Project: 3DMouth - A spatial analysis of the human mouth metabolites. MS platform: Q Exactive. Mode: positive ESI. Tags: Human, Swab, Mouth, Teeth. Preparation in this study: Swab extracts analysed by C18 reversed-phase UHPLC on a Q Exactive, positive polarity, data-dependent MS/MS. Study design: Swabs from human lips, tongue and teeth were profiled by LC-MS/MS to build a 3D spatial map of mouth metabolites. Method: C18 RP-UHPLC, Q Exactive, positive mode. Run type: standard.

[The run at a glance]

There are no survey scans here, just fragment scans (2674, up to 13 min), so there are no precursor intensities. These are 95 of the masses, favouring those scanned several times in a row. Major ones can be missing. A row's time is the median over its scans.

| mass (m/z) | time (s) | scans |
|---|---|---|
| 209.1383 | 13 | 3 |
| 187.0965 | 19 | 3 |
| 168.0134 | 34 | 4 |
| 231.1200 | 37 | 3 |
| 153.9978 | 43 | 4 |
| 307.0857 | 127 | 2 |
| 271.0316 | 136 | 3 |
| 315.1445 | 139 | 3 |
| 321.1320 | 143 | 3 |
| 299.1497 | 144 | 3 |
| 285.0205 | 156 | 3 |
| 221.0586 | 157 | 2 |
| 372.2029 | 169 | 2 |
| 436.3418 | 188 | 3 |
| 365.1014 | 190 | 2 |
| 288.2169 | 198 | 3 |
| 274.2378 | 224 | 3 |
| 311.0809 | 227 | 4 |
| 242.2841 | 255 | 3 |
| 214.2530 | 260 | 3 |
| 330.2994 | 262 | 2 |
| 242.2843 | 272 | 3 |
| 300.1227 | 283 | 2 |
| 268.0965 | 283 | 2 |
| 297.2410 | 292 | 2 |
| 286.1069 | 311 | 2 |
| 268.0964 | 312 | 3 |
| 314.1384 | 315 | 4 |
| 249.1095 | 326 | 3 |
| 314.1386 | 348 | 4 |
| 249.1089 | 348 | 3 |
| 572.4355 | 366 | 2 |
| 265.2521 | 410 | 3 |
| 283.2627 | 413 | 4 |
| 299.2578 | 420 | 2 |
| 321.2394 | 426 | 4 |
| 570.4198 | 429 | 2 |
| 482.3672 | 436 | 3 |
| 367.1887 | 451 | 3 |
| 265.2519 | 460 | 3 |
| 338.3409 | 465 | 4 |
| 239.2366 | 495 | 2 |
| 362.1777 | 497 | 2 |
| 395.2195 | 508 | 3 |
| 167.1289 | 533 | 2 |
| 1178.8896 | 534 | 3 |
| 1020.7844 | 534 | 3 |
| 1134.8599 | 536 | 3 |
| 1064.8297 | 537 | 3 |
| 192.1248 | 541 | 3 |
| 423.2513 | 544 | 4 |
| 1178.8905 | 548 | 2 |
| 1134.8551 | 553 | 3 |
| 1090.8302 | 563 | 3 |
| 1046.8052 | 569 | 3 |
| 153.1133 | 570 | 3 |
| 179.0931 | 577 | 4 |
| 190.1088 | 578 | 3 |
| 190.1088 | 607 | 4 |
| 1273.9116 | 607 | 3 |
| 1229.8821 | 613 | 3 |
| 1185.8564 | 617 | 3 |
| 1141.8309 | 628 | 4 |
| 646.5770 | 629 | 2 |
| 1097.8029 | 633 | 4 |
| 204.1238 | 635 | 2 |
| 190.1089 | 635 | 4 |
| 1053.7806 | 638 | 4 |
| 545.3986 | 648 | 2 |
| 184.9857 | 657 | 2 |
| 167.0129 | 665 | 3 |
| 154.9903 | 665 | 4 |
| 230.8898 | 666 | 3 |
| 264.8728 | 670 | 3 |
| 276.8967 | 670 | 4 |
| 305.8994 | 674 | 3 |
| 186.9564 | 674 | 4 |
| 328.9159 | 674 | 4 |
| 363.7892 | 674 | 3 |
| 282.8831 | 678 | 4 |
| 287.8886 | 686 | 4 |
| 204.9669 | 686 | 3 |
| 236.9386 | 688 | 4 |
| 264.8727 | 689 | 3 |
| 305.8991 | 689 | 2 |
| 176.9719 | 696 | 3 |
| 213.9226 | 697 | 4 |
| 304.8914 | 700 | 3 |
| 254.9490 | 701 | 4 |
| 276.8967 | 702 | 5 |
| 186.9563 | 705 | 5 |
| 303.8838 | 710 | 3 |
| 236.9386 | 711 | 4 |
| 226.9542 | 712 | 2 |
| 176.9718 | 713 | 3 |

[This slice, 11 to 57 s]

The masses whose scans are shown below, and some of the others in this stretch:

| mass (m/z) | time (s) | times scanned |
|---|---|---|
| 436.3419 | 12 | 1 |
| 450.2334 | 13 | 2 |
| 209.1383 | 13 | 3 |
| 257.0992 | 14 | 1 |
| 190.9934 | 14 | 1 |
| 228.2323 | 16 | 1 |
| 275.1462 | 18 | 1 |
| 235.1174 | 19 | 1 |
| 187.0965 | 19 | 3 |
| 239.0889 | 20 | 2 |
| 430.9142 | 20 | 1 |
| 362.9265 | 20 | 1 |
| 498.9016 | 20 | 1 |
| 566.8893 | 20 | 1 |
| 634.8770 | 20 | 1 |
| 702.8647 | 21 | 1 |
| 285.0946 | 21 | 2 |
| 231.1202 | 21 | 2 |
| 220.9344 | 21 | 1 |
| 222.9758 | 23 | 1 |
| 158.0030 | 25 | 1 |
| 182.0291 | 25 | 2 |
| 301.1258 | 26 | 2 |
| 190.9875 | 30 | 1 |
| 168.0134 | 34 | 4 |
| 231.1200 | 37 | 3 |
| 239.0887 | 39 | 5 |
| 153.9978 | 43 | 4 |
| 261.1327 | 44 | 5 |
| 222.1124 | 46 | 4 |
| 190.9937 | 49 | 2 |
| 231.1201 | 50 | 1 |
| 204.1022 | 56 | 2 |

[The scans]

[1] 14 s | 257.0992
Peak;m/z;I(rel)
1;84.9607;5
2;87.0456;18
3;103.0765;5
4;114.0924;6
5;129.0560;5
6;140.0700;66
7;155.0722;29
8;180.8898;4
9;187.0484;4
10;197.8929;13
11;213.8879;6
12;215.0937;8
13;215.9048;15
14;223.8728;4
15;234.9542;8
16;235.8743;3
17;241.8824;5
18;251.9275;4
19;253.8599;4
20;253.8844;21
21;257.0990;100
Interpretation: The ion is C10H18NaO6+. Another ion of the same compound would help confirm this.

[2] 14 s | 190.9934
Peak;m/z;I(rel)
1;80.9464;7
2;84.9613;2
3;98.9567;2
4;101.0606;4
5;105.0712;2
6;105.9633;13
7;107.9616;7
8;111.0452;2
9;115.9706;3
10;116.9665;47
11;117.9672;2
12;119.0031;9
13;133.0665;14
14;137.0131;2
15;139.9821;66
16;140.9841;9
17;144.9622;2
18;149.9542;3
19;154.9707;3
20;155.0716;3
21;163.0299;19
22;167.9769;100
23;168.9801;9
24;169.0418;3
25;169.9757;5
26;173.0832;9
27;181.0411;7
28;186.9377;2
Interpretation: Reads as inorganic or metal-containing ion. (p = 0.80)

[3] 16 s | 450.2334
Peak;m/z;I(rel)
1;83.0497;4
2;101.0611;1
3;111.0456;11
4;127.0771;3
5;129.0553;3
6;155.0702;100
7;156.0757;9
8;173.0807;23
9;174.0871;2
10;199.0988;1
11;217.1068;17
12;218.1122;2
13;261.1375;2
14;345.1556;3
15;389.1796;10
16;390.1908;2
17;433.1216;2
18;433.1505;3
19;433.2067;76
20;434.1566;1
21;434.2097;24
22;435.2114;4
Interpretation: [M+NH4]+ of C20H32O10, probably 1,4,7,14,17,20-hexaoxacyclohexacosane-8,13,21,26-tetrone, O=C1CCCCC(=O)OCCOCCOC(=O)CCCCC(=O)OCCOCCO1. (p = 0.74). Class: Carboxylic acids and derivatives.
Chance of each structure for C20H32O10 [M+NH4]+: 1,4,7,14,17,20-hexaoxacyclohexacosane-8,13,21,26-tetrone, O=C1CCCCC(=O)OCCOCCOC(=O)CCCCC(=O)OCCOCCO1 0.74; something else 0.26
Fragment ions: 83.0497: C5H7O+; 111.0456: C6H7O2+; 155.0702: C8H11O3+; 173.0807: C8H13O4+; 217.1068: C10H17O5+; 389.1796: C18H29O9+ (loss of C2H7NO); 433.2067: C20H33O10+ (loss of NH3)

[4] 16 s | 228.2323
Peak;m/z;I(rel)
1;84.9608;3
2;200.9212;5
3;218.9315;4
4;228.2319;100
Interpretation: Reads as inorganic or metal-containing ion. (p = 0.80)

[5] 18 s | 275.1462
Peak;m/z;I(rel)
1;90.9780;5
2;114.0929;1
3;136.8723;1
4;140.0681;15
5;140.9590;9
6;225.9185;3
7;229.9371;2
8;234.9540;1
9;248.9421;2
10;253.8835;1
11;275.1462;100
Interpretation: Reads as inorganic or metal-containing ion. A better scan would help confirm this. (p = 0.78)

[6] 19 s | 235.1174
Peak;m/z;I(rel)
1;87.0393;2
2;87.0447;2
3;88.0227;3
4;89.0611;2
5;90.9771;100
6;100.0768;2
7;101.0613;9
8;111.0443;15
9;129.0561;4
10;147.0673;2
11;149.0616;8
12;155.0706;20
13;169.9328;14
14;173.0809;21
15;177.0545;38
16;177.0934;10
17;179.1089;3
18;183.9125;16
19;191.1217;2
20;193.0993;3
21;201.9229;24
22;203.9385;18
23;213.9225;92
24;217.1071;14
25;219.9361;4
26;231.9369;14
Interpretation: The ion is C10H19O6+. A better scan would help confirm this. Much of the strong signal is not assigned to this ion.

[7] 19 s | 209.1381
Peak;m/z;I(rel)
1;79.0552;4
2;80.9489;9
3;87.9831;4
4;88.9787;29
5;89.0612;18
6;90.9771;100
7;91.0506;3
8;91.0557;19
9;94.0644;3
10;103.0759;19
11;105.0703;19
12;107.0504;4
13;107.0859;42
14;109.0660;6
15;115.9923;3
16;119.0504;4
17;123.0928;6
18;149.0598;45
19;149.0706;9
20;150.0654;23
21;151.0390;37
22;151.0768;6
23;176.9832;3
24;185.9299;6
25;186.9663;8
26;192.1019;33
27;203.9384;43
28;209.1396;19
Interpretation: Tentative composition C9H21O5+. Much of the strong signal is not assigned to this ion.

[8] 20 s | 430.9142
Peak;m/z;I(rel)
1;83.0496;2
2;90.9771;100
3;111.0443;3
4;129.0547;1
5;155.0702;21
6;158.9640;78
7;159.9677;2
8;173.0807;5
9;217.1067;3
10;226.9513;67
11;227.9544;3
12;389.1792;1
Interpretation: Reads as salt cluster ion. (p = 0.80)

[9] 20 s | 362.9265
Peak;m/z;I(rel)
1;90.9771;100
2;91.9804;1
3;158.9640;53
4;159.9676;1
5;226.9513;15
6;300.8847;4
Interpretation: Reads as salt cluster ion. (p = 0.94)

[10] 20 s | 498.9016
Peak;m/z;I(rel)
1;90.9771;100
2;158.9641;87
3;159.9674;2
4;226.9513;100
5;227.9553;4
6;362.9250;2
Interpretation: Reads as salt cluster ion. (p = 0.96)

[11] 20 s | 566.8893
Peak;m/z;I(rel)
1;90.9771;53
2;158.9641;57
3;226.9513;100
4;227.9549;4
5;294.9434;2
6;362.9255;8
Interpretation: Reads as salt cluster ion. (p = 0.80)

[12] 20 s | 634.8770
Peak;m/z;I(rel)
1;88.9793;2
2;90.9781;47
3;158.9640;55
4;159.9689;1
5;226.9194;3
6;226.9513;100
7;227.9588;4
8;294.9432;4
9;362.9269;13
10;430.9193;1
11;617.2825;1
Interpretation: Reads as salt cluster ion. (p = 0.80)

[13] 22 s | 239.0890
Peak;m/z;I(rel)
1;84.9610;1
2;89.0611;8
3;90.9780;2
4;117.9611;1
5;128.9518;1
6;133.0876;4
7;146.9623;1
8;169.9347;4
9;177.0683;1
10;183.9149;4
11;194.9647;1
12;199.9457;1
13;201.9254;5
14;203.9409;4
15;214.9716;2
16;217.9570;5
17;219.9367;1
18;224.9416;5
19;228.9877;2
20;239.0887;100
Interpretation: The ion is C10H16NaO5+. Another ion of the same compound would help confirm this.

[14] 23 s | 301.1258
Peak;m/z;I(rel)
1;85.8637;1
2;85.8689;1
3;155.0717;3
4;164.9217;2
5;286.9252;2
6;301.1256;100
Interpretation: Tentative composition C12H22NaO7+. A better scan would help confirm this.

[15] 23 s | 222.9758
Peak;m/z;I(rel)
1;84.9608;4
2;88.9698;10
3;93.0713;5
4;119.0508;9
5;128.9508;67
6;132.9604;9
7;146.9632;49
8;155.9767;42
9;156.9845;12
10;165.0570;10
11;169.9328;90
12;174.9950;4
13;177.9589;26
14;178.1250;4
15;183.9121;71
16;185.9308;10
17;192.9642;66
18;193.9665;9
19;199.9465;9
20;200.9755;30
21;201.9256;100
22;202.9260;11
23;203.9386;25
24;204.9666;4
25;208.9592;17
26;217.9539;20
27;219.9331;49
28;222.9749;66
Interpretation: Reads as inorganic or metal-containing ion. (p = 0.80)

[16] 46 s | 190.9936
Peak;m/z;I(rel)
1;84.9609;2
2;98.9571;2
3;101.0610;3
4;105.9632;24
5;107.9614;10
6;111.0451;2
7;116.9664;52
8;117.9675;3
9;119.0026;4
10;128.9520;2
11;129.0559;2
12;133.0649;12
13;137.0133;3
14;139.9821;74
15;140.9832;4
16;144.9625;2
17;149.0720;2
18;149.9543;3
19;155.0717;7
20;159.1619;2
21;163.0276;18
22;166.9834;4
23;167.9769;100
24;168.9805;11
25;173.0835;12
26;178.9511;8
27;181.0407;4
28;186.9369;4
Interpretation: Reads as inorganic or metal-containing ion. (p = 0.80)

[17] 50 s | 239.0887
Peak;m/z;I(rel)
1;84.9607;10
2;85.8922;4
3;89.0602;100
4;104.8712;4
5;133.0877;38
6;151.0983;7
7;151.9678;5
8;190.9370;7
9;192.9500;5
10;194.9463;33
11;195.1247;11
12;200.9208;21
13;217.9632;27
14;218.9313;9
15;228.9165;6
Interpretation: [M+Na]+ of C10H16O5; best candidate, uncertain: Lactone G (AA-DEG), O=C1CCCCC(=O)OCCOCCO1. Another ion of the same compound would help confirm this. (p = 0.58).
Fragment ions: 89.0602: C4H9O2+ (loss of C6H7NaO3); 133.0877: C6H13O3+ (loss of C4H3NaO2); 151.0983: C6H15O4+ (loss of C4HNaO)

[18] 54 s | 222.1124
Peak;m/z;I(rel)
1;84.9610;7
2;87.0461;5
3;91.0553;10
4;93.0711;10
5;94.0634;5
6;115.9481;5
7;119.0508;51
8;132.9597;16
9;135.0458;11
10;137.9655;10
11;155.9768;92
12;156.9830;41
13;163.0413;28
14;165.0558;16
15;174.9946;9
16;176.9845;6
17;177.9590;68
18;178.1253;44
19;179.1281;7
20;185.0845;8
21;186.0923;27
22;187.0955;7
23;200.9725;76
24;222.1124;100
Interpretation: The ion is C12H16NO3+. A better scan would help confirm this. Much of the strong signal is not assigned to this ion.

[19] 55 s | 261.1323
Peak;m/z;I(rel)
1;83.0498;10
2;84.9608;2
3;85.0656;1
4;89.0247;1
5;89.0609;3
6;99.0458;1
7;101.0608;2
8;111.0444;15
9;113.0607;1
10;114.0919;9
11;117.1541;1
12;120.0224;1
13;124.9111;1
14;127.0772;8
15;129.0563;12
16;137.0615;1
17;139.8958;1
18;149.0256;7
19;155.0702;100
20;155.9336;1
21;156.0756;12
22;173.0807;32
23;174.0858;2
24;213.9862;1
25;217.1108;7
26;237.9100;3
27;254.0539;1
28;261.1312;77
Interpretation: Reads as magnesium adduct ion (MgC12H19N3O2+). (p = 0.65)

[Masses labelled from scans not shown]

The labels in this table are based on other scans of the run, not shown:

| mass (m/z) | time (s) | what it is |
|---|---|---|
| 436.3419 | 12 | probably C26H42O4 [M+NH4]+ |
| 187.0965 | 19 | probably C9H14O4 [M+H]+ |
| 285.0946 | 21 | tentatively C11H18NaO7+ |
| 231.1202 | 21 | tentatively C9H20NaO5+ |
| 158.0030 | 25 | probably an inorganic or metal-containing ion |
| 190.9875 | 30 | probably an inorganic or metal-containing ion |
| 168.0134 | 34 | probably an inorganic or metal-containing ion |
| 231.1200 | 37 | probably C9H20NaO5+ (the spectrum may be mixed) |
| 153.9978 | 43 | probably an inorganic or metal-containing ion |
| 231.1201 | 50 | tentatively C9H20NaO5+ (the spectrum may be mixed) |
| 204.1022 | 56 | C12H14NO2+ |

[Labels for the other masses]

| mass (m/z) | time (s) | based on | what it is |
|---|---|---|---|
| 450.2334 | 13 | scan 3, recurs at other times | likely 1,4,7,14,17,20-hexaoxacyclohexacosane-8,13,21,26-tetrone, C20H32O10 [M+NH4]+, usually a lab contaminant (perhaps background, or a peak's tail) |
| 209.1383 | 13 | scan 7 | tentatively C9H21O5+ (the spectrum may be mixed) |
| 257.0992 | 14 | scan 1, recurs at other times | probably C10H18NaO6+ (perhaps background, or a peak's tail) |
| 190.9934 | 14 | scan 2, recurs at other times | probably an inorganic or metal-containing ion (perhaps background, or a peak's tail) |
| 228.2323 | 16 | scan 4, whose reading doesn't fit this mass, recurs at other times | unassigned (perhaps background, or a peak's tail) |
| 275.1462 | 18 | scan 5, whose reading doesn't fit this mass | unassigned |
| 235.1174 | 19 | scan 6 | probably C10H19O6+ (the spectrum may be mixed) |
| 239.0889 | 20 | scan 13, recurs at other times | probably C10H16NaO5+ (perhaps background, or a peak's tail) |
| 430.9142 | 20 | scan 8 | probably a salt cluster ion |
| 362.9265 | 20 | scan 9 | probably a salt cluster ion |
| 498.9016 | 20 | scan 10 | probably a salt cluster ion |
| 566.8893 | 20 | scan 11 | probably a salt cluster ion |
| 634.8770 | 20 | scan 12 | probably a salt cluster ion |
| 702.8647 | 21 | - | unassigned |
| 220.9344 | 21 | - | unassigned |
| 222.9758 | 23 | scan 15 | probably an inorganic or metal-containing ion |
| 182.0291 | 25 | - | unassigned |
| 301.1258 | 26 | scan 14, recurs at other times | tentatively C12H22NaO7+ (perhaps background, or a peak's tail) |
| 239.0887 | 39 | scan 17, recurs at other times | tentatively Lactone G (AA-DEG), C10H16O5 [M+Na]+, usually a lab contaminant (perhaps background, or a peak's tail) |
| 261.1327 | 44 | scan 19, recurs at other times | probably a magnesium adduct ion (perhaps background, or a peak's tail) |
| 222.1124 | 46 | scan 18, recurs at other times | probably C12H16NO3+ (the spectrum may be mixed) (perhaps background, or a peak's tail) |
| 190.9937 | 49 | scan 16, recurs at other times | probably an inorganic or metal-containing ion (perhaps background, or a peak's tail) |